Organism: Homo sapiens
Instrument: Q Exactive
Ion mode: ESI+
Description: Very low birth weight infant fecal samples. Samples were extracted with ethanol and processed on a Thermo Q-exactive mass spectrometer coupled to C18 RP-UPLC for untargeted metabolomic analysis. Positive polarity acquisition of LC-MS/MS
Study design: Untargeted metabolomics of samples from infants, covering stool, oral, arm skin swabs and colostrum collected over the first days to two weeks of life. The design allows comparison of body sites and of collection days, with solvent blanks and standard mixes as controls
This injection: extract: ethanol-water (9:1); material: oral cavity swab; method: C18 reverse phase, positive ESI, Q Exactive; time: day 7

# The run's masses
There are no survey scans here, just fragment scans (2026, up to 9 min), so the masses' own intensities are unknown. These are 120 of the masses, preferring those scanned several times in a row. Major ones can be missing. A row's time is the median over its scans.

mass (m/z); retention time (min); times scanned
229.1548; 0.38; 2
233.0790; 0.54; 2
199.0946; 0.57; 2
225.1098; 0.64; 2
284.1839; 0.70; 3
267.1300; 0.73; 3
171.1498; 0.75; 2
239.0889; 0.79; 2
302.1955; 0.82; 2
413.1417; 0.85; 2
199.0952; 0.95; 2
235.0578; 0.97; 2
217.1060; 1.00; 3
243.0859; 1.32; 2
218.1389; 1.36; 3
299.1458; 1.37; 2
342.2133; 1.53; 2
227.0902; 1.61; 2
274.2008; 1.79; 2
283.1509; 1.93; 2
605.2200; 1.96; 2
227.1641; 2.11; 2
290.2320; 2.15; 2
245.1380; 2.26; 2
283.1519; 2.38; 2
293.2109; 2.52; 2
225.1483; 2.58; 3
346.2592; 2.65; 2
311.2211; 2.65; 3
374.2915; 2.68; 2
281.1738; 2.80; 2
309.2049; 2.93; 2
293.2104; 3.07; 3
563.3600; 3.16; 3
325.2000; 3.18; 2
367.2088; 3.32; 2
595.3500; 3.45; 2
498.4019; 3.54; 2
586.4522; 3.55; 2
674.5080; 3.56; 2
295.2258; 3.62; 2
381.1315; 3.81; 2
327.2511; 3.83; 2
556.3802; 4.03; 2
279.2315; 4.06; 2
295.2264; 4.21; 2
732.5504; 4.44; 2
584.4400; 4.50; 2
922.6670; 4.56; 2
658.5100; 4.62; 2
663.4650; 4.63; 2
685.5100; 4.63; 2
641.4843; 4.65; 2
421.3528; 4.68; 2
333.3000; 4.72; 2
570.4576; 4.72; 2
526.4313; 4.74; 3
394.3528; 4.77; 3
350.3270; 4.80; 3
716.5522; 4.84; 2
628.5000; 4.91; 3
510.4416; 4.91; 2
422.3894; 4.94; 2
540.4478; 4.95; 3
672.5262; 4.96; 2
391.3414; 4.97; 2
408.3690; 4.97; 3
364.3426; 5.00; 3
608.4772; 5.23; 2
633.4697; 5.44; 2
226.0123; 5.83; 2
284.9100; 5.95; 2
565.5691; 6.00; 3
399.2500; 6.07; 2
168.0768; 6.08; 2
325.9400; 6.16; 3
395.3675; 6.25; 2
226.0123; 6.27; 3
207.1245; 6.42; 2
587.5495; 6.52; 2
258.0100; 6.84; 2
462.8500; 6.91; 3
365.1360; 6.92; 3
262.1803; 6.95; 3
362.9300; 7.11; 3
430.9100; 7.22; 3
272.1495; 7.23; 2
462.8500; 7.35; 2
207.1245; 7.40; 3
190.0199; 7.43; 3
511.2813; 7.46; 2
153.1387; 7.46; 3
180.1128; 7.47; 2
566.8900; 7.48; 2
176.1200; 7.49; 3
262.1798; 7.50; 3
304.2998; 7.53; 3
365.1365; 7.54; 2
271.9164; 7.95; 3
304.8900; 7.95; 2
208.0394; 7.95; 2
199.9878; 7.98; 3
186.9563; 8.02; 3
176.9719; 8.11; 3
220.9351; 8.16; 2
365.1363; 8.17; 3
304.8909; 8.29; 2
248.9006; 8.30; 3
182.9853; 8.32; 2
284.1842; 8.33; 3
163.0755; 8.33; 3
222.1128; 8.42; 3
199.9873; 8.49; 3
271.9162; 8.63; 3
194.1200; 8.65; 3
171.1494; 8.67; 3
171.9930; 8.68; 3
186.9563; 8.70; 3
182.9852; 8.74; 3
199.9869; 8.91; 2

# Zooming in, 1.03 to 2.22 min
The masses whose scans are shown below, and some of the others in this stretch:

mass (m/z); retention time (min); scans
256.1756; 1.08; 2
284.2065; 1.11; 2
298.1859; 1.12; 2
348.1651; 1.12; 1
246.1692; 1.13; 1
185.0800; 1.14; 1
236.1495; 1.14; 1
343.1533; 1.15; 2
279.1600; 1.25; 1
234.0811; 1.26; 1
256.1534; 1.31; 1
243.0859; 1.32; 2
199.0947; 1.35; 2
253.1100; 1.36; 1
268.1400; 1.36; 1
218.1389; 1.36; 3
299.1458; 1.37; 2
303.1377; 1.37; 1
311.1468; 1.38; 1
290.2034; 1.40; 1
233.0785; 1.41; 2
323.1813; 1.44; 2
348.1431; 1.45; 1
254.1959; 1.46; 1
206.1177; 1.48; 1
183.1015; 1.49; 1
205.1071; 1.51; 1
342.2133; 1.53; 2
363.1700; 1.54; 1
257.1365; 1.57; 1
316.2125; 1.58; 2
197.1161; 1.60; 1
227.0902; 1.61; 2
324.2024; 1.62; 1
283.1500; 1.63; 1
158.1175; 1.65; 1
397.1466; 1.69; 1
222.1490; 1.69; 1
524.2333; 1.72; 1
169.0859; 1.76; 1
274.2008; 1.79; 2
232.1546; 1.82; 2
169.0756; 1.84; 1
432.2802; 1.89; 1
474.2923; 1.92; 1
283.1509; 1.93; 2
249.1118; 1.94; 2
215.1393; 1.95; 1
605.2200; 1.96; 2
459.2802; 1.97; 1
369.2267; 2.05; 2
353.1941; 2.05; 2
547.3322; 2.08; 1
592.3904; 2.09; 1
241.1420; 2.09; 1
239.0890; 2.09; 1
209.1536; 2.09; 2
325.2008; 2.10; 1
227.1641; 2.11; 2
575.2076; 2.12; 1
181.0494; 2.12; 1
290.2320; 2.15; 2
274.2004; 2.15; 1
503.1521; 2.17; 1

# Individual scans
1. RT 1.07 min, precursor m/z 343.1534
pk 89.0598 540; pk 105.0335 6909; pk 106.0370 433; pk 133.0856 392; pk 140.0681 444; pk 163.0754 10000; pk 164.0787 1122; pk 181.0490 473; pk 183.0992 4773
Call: Tentatively Di(propylene glycol) dibenzoate, CC(COCC(C)OC(=O)c1ccccc1)OC(=O)c1ccccc1 (C20H22O5, [M+H]+). (p = 0.59).
Fragment ions: 105.0335 = C7H5O+; 163.0754 = C10H11O2+ (loss of C10H12O3); 181.0490 = C9H9O4+ (loss of C11H14O)
Possible structures for C20H22O5 [M+H]+ (probability): Di(propylene glycol) dibenzoate, CC(COCC(C)OC(=O)c1ccccc1)OC(=O)c1ccccc1, p=0.59; 2-(2-benzoyloxypropoxy)propyl benzoate, CC(COC(=O)c1ccccc1)OCC(C)OC(=O)c1ccccc1, p=0.11; 3-(3-benzoyloxypropoxy)propyl benzoate, O=C(OCCCOCCCOC(=O)c1ccccc1)c1ccccc1, p=0.10; 2-(1-benzoyloxypropan-2-yloxy)propyl benzoate, CC(COC(=O)c1ccccc1)OC(C)COC(=O)c1ccccc1, p=0.09; other, p=0.11

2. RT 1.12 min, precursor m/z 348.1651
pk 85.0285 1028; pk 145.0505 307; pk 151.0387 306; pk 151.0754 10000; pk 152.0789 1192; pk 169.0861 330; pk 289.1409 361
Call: [M+NH4]+ of C15H22O8; probably COc1cc(CCO)ccc1OC1OC(CO)C(O)C(O)C1O or a near isomer. (p = 0.79).
Fragment ions: 85.0285 = C4H5O2+; 151.0754 = C9H11O2+ (loss of C6H15NO6)
Possible structures for C15H22O8 [M+NH4]+ (probability): COc1cc(CCO)ccc1OC1OC(CO)C(O)C(O)C1O, p=0.12; COc1cc(CCOC2OC(CO)C(O)C(O)C2O)ccc1O, p=0.08; COc1ccc(CCO)cc1OC1OC(CO)C(O)C(O)C1O (in silico), p=0.03; other, p=0.77

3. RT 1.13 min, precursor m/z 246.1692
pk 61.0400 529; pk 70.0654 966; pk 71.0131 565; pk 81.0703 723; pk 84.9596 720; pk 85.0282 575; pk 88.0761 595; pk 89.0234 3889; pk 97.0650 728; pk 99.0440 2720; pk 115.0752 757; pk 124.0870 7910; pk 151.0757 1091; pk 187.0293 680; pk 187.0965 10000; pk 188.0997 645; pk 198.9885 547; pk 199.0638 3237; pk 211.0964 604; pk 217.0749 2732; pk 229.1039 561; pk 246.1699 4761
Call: Ion C12H24NO4+, likely [M]+ of C12H24NO4; structure open. (p = 0.71).
Fragment ions: 70.0654 = C4H8N+ (loss of C8H16O4); 71.0131 = C3H3O2+ (loss of C9H21NO2); 81.0703 = C6H9+ (loss of C6H15NO4); 85.0282 = C4H5O2+ (loss of C8H19NO2); 88.0761 = C4H10NO+ (loss of C8H14O3); 89.0234 = C3H5O3+ (loss of C9H19NO); 97.0650 = C6H9O+ (loss of C6H15NO3); 99.0440 = C5H7O2+ (loss of C7H17NO2); 115.0752 = C6H11O2+ (loss of C6H13NO2); 151.0757 = C9H11O2+; 187.0965 = C9H15O4+ (loss of C3H9N); 246.1699 = C12H24NO4+ (precursor)
Possible structures for C12H24NO4 [M]+ (probability): 2-(6-carboxyhexanoyloxy)ethyl-trimethylazanium, C[N+](C)(C)CCOC(=O)CCCCCC(=O)O (in silico), p=0.12; other, p=0.88

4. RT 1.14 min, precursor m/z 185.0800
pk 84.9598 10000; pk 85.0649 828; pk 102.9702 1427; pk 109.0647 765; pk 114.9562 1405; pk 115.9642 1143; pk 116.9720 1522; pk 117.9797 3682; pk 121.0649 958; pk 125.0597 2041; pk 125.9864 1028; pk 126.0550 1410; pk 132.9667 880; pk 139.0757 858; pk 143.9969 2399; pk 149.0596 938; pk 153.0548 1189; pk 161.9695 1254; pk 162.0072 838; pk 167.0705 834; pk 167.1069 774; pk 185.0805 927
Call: Ion C9H13O4+, likely [M+H]+ of C9H12O4; structure open. Some main peaks are unassigned, so the spectrum may be mixed.

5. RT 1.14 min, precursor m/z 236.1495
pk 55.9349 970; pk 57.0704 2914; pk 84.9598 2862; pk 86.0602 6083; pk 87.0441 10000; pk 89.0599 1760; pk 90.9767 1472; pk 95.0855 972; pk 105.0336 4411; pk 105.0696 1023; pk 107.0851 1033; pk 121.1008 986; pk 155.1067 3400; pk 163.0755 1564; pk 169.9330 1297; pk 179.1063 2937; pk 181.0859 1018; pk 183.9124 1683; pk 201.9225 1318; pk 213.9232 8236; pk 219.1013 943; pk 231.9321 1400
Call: Tentative composition C10H22NO5+. Another ion of the same compound would help confirm this. (p = 0.78).
Fragment ions: 57.0704 = C4H9+ (loss of C6H13NO5); 86.0602 = C4H8NO+ (loss of C6H14O4); 87.0441 = C4H7O2+ (loss of C6H15NO3); 89.0599 = C4H9O2+ (loss of C6H13NO3); 95.0855 = C7H11+; 105.0336 = C7H5O+; 105.0696 = C8H9+; 107.0851 = C8H11+; 121.1008 = C9H13+; 155.1067 = C9H15O2+

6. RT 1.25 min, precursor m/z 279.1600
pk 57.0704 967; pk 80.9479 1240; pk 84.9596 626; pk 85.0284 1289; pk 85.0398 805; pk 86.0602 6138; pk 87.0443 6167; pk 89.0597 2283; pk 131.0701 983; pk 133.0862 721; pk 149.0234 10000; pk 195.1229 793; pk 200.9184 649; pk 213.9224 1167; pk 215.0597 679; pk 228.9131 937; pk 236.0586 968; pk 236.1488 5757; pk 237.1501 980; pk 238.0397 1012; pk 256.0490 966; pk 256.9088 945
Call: Ion C16H23O4+, likely [M+H]+ of C16H22O4; structure open. (p = 0.82).
Fragment ions: 57.0704 = C4H9+; 85.0284 = C4H5O2+ (loss of C12H18O2); 87.0443 = C4H7O2+ (loss of C12H16O2); 131.0701 = C6H11O3+ (loss of C10H12O); 149.0234 = C8H5O3+ (loss of C8H18O)
Possible structures for C16H22O4 [M+H]+ (probability): Dibutyl phthalate, CCCCOC(=O)c1ccccc1C(=O)OCCCC, p=0.15; Diisobutyl phthalate, CC(C)COC(=O)c1ccccc1C(=O)OCC(C)C, p=0.05; other, p=0.80

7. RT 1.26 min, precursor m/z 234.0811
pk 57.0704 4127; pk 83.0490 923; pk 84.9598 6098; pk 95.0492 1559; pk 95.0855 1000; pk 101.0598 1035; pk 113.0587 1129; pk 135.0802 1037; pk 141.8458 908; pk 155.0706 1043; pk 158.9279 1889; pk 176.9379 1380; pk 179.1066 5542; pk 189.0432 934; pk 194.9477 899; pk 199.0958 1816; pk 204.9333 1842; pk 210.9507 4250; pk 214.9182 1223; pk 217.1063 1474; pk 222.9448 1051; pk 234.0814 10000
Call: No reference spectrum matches. No confident formula. Low-mass fragments fit 95.0855 C7H11+, 57.0704 C4H9+.

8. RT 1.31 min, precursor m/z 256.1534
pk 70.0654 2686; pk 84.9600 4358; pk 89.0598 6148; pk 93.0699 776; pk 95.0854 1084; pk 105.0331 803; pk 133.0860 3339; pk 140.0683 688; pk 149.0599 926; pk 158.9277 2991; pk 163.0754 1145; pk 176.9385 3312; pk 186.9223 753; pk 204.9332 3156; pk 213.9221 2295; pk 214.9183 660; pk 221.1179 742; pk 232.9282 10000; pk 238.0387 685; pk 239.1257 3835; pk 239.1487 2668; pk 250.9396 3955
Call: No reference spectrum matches. No confident formula. Low-mass fragments fit 95.0854 C7H11+, 93.0699 C7H9+, 89.0598 C4H9O2+, 70.0654 C4H8N+.

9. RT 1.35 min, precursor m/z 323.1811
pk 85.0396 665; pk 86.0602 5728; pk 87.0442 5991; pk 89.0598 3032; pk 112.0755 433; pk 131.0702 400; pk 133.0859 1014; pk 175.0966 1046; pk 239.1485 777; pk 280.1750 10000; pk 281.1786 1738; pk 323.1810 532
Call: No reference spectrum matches. Formula candidates: C13H27N2O7+ 0.33. Mass differences fit HNCO to 280.1750. Low-mass fragments fit 89.0598 C4H9O2+, 87.0442 C4H7O2+, 86.0602 C4H8NO+, 85.0396 C3H5N2O+.

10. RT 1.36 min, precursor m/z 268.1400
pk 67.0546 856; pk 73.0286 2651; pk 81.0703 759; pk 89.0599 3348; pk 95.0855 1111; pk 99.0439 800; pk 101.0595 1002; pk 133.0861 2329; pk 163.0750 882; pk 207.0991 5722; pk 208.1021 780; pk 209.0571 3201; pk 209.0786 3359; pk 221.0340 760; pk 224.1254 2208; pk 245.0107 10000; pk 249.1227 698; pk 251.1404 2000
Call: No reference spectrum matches. No confident formula. Low-mass fragments fit 95.0855 C7H11+, 89.0599 C4H9O2+, 73.0286 C3H5O2+, 67.0546 C5H7+.

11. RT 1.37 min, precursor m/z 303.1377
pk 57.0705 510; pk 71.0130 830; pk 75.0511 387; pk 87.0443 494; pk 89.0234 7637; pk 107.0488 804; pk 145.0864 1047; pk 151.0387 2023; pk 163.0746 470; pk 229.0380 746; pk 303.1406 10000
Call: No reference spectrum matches. Formula candidates: C13H23N2O4S+ 0.34. Low-mass fragments fit 145.0864 C7H13O3+, 89.0234 C3H5O3+, 87.0443 C4H7O2+, 71.0130 C3H3O2+, 57.0705 C4H9+.

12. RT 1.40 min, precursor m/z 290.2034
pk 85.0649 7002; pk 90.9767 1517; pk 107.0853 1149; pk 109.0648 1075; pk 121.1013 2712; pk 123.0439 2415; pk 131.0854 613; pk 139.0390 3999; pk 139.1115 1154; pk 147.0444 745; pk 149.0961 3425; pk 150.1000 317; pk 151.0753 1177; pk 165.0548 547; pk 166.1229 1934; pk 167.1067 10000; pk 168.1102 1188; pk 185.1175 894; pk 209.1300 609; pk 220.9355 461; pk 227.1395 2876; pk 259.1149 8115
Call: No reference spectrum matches. No confident formula.

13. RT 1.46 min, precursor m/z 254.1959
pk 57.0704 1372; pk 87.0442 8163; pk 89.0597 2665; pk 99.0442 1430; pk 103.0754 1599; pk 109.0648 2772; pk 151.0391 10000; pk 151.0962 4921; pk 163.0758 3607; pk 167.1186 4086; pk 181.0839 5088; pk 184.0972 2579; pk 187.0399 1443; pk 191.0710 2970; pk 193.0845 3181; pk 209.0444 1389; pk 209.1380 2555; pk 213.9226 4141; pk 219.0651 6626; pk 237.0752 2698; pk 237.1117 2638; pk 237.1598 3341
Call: Tentative composition C11H28NO5+. A better scan would help confirm this. Some main peaks are unassigned, so the spectrum may be mixed.

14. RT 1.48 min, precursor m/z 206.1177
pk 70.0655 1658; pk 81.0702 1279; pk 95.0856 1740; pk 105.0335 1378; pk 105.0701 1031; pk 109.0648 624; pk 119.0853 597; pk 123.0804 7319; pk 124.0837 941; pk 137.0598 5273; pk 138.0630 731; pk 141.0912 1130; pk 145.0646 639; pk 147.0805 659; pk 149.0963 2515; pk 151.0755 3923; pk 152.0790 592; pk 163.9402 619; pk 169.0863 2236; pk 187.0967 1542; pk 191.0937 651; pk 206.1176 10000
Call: Tentative composition C12H16NO2+. (p = 0.81).
Fragment ions: 70.0655 = C4H8N+ (loss of C8H8O2); 81.0702 = C6H9+ (loss of C6H7NO2); 95.0856 = C7H11+ (loss of C5H5NO2); 105.0335 = C7H5O+ (loss of C5H11NO); 105.0701 = C8H9+ (loss of C4H7NO2); 109.0648 = C7H9O+ (loss of C5H7NO); 119.0853 = C9H11+ (loss of C3H5NO2); 123.0804 = C8H11O+ (loss of C4H5NO); 137.0598 = C8H9O2+ (loss of C4H7N); 141.0912 = C8H13O2+ (loss of C4H3N); 145.0646 = C10H9O+ (loss of C2H7NO); 147.0805 = C10H11O+ (loss of C2H5NO); 149.0963 = C10H13O+ (loss of C2H3NO); 151.0755 = C9H11O2+ (loss of C3H5N); 206.1176 = C12H16NO2+ (precursor)

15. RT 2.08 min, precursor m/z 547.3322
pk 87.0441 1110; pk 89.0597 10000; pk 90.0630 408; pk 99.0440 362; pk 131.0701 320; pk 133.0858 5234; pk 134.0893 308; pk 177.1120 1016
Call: [M+H]+ of C24H50O13, probably dodecaethylene glycol, OCCOCCOCCOCCOCCOCCOCCOCCOCCOCCOCCOCCO. (p = 0.84).
Fragment ions: 87.0441 = C4H7O2+; 89.0597 = C4H9O2+ (*CCOCCO); 133.0858 = C6H13O3+ (*CCOCCOCCO); 177.1120 = C8H17O4+ (*CCOCCOCCOCCO)
Possible structures for C24H50O13 [M+H]+ (probability): dodecaethylene glycol, OCCOCCOCCOCCOCCOCCOCCOCCOCCOCCOCCOCCO, p=0.84; other, p=0.16

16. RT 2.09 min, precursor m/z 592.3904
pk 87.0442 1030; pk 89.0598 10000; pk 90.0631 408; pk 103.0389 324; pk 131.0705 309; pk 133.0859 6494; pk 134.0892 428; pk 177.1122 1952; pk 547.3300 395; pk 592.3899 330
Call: Ion C26H58NO13+, likely [M+NH4]+ of C26H54O13; structure open. (p = 0.77). Likely class: Organooxygen compounds.
Fragment ions: 87.0442 = C4H7O2+; 89.0598 = C4H9O2+; 133.0859 = C6H13O3+; 177.1122 = C8H17O4+; 592.3899 = C26H58NO13+ (precursor)
Possible structures for C26H54O13 [M+NH4]+ (probability): CCOCCOCCOCCOCCOCCOCCOCCOCCOCCOCCOCCOCCO, p=0.43; OCCOCCOCCOCCOCCOCCCCOCCOCCOCCOCCOCCOCCO, p=0.05; other, p=0.52

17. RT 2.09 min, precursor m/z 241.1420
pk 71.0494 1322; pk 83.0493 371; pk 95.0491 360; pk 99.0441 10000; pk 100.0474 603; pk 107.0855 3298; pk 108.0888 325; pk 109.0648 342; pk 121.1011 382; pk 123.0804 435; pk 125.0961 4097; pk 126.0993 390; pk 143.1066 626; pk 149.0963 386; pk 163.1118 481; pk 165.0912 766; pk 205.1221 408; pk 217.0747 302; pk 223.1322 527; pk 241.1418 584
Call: Ion C13H21O4+, likely [M+H]+ of C13H20O4; structure open. (p = 0.85).
Fragment ions: 71.0494 = C4H7O+ (loss of C9H14O3); 99.0441 = C5H7O2+ (loss of C8H14O2); 107.0855 = C8H11+ (loss of C5H10O4); 123.0804 = C8H11O+ (loss of C5H10O3); 125.0961 = C8H13O+ (loss of C5H8O3); 143.1066 = C8H15O2+ (loss of C5H6O2); 163.1118 = C11H15O+ (loss of C2H6O3); 165.0912 = C10H13O2+ (loss of C3H8O2); 205.1221 = C13H17O2+ (loss of 2 H2O); 223.1322 = C13H19O3+ (loss of H2O); 241.1418 = C13H21O4+ (precursor)
Possible structures for C13H20O4 [M+H]+ (probability): 6,6-dimethylundecane-2,5,7,10-tetrone, CC(=O)CCC(=O)C(C)(C)C(=O)CCC(C)=O (in silico), p=0.13; tridecane-2,5,9,12-tetrone, CC(=O)CCC(=O)CCCC(=O)CCC(C)=O, p=0.08; CC12CCC3(OO1)C(C)(C)CCC(=O)C3(C)O2, p=0.03; other, p=0.76

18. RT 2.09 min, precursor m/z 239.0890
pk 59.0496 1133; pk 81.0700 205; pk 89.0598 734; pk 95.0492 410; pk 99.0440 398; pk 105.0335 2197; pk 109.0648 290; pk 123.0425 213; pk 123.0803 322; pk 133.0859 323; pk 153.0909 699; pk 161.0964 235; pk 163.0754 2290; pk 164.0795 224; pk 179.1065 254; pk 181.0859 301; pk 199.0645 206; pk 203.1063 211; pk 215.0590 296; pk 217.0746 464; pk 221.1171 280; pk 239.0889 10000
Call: Tentative composition C10H16NaO5+. The call may need more than this one scan. (p = 0.73).
Fragment ions: 59.0496 = C3H7O+ (loss of C7H9NaO4); 81.0700 = C6H9+ (loss of C4H7NaO5); 89.0598 = C4H9O2+ (loss of C6H7NaO3); 95.0492 = C6H7O+ (loss of C4H9NaO4); 99.0440 = C5H7O2+ (loss of C5H9NaO3); 105.0335 = C7H5O+; 109.0648 = C7H9O+ (loss of C3H7NaO4); 123.0425 = C5H8NaO2+ (loss of C5H8O3); 123.0803 = C8H11O+ (loss of C2H5NaO4); 133.0859 = C6H13O3+ (loss of C4H3NaO2); 153.0909 = C9H13O2+ (loss of CH3NaO3); 163.0754 = C10H11O2+; 181.0859 = C10H13O3+; 239.0889 = C10H16NaO5+ (precursor)

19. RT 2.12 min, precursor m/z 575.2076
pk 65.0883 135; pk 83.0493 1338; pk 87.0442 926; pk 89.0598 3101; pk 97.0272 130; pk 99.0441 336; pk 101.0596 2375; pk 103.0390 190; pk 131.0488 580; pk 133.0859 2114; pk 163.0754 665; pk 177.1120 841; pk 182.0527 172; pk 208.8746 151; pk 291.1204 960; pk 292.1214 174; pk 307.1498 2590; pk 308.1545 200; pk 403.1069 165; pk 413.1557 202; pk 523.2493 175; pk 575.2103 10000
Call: [M+Na]+ of C27H36O12; a weak lead is Lyoniside, COc1cc(C2c3c(cc(OC)c(O)c3OC)CC(CO)C2COC2OCC(O)C(O)C2O)cc(OC)c1O or something close to it. (p = 0.59).
Fragment ions: 83.0493 = C5H7O+; 87.0442 = C4H7O2+; 89.0598 = C4H9O2+; 99.0441 = C5H7O2+; 101.0596 = C5H9O2+; 103.0390 = C4H7O3+; 131.0488 = C9H7O+; 133.0859 = C6H13O3+; 163.0754 = C10H11O2+; 177.1120 = C8H17O4+; 291.1204 = C14H20NaO5+; 413.1557 = C21H26NaO7+ (loss of C6H10O5); 575.2103 = C27H36NaO12+ (precursor)
Possible structures for C27H36O12 [M+Na]+ (probability): Lyoniside, COc1cc(C2c3c(cc(OC)c(O)c3OC)CC(CO)C2COC2OCC(O)C(O)C2O)cc(OC)c1O, p=0.18; other, p=0.82

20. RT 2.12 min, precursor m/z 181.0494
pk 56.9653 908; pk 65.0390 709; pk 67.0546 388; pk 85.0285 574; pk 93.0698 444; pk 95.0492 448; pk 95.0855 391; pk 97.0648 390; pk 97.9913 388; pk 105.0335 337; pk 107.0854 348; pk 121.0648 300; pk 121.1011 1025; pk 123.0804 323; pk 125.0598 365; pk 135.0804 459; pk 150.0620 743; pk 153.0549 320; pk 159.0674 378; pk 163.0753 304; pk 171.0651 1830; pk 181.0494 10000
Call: Composition C9H9O4+; not identified further.

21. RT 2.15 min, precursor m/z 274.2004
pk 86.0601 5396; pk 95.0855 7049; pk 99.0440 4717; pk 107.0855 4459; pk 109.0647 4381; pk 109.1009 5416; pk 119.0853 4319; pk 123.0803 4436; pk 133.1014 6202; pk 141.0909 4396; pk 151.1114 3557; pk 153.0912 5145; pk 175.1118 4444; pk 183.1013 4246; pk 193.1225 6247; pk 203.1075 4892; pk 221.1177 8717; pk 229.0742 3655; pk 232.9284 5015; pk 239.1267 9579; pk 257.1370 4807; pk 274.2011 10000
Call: Tentative composition C14H28NO4+. A better scan would help confirm this. (p = 0.86).
Fragment ions: 86.0601 = C4H8NO+ (loss of C10H20O3); 95.0855 = C7H11+ (loss of C7H17NO4); 99.0440 = C5H7O2+ (loss of C9H21NO2); 107.0855 = C8H11+; 109.0647 = C7H9O+; 109.1009 = C8H13+ (loss of C6H15NO4); 119.0853 = C9H11+; 123.0803 = C8H11O+; 133.1014 = C10H13+; 141.0909 = C8H13O2+ (loss of C6H15NO2); 175.1118 = C12H15O+; 193.1225 = C12H17O2+; 274.2011 = C14H28NO4+ (precursor)

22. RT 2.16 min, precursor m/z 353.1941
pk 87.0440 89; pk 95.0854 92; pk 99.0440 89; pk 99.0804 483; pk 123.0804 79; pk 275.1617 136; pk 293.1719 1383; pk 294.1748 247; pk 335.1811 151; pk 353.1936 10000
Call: Tentative composition C17H30NaO6+. (p = 0.85).
Fragment ions: 87.0440 = C4H7O2+; 95.0854 = C7H11+; 99.0440 = C5H7O2+; 99.0804 = C6H11O+; 123.0804 = C8H11O+; 275.1617 = C15H24NaO3+ (loss of C2H6O3); 293.1719 = C15H26NaO4+ (loss of C2H4O2); 335.1811 = C17H28NaO5+ (loss of H2O); 353.1936 = C17H30NaO6+ (precursor)

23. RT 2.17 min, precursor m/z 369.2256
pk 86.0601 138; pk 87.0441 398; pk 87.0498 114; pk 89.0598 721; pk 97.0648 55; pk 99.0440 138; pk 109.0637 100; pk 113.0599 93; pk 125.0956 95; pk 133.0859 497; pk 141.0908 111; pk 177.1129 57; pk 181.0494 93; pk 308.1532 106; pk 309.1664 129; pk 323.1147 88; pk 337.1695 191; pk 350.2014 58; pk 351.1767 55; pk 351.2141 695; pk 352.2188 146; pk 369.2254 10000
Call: Ion C20H33O6+, likely [M+H]+ of C20H32O6; structure open. A better scan would help confirm this. (p = 0.72).
Fragment ions: 87.0441 = C4H7O2+; 89.0598 = C4H9O2+; 97.0648 = C6H9O+; 99.0440 = C5H7O2+; 113.0599 = C6H9O2+; 125.0956 = C8H13O+; 133.0859 = C6H13O3+; 141.0908 = C8H13O2+; 177.1129 = C8H17O4+ (loss of C12H16O2); 181.0494 = C9H9O4+ (loss of C11H24O2); 369.2254 = C20H33O6+ (precursor)

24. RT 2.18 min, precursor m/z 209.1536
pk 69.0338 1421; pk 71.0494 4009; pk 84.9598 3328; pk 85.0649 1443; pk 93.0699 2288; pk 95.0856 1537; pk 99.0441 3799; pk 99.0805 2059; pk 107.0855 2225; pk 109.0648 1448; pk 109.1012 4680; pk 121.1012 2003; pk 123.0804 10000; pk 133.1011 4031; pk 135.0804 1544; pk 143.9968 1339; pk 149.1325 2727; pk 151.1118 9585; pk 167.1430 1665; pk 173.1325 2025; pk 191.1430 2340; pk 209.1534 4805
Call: Ion C13H21O2+, likely [M+H]+ of C13H20O2; structure open. (p = 0.80).
Fragment ions: 69.0338 = C4H5O+ (loss of C9H16O); 71.0494 = C4H7O+ (loss of C9H14O); 85.0649 = C5H9O+ (loss of C8H12O); 93.0699 = C7H9+ (loss of C6H12O2); 95.0856 = C7H11+ (loss of C6H10O2); 99.0441 = C5H7O2+ (loss of C8H14); 99.0805 = C6H11O+ (loss of C7H10O); 107.0855 = C8H11+ (loss of C5H10O2); 109.0648 = C7H9O+ (loss of C6H12O); 109.1012 = C8H13+ (loss of C5H8O2); 121.1012 = C9H13+ (loss of C4H8O2); 123.0804 = C8H11O+ (loss of C5H10O); 133.1011 = C10H13+ (loss of C3H8O2); 135.0804 = C9H11O+ (loss of C4H10O); 149.1325 = C11H17+ (loss of C2H4O2); 151.1118 = C10H15O+ (loss of C3H6O); 167.1430 = C11H19O+ (loss of C2H2O); 173.1325 = C13H17+ (loss of 2 H2O); 191.1430 = C13H19O+ (loss of H2O); 209.1534 = C13H21O2+ (precursor)
Possible structures for C13H20O2 [M+H]+ (probability): CC(=O)C=CC12OC1(C)CCCC2(C)C, p=0.13; 3,5,5-trimethyl-4-(3-oxobutyl)cyclohex-2-en-1-one, CC(=O)CCC1C(C)=CC(=O)CC1(C)C, p=0.09; other, p=0.78

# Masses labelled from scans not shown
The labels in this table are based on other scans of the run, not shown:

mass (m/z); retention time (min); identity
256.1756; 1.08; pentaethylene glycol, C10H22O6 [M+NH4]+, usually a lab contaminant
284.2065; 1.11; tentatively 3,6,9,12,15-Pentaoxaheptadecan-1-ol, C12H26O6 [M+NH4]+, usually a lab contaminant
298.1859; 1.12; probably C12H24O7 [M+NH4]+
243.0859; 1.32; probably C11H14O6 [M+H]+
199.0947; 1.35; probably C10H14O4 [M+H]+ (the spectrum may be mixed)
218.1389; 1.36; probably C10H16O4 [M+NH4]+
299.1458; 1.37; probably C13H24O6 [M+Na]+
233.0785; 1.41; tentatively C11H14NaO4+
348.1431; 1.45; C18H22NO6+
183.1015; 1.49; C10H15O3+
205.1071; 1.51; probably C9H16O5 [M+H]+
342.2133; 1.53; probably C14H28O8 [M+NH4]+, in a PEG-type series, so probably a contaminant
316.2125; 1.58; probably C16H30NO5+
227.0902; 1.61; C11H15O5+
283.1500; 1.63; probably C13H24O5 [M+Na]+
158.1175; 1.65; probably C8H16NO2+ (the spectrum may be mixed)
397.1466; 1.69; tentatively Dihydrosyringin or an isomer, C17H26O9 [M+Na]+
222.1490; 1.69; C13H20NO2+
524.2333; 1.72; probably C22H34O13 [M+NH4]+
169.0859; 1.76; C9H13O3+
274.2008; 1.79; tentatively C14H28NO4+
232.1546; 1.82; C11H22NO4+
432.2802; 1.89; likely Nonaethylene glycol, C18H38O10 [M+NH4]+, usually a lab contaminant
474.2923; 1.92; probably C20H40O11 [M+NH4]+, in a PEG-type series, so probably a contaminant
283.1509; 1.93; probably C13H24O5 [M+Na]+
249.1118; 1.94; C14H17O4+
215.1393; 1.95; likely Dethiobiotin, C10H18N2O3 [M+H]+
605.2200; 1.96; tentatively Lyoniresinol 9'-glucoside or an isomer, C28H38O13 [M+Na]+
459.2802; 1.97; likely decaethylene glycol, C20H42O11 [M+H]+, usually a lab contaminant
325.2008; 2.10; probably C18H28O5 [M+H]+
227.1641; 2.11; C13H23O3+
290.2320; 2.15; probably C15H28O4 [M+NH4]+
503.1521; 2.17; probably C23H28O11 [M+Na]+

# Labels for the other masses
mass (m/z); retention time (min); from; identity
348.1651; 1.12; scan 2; likely COc1cc(CCO)ccc1OC1OC(CO)C(O)C(O)C1O or an isomer, C15H22O8 [M+NH4]+
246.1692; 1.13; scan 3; probably C12H24NO4 [M]+
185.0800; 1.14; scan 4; probably C9H12O4 [M+H]+ (the spectrum may be mixed)
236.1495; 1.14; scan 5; tentatively C10H22NO5+
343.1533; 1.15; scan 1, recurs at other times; tentatively Di(propylene glycol) dibenzoate, C20H22O5 [M+H]+, usually a lab contaminant (perhaps background, or a peak's tail)
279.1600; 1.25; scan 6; probably C16H22O4 [M+H]+
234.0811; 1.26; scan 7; unassigned
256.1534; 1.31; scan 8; unassigned
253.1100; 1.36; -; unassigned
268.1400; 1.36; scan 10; unassigned
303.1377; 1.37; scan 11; unassigned
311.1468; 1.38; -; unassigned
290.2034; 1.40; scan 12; unassigned
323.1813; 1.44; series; probably an ethoxylated polymer, one of a series 44.026 Da apart in neutral mass
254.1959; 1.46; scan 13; tentatively C11H28NO5+ (the spectrum may be mixed)
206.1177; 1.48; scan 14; tentatively C12H16NO2+
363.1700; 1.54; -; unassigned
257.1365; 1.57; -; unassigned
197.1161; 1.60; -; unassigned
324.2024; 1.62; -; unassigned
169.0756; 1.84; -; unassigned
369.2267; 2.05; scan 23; probably C20H32O6 [M+H]+
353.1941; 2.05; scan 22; tentatively C17H30NaO6+
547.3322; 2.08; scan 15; likely dodecaethylene glycol, C24H50O13 [M+H]+, usually a lab contaminant
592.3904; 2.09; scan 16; probably C26H54O13 [M+NH4]+, in a PEG-type series, so probably a contaminant
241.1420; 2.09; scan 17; probably C13H20O4 [M+H]+
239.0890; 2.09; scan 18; tentatively C10H16NaO5+
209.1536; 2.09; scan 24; probably C13H20O2 [M+H]+
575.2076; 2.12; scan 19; tentatively Lyoniside or an isomer, C27H36O12 [M+Na]+
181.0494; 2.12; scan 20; probably C9H9O4+
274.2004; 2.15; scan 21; tentatively C14H28NO4+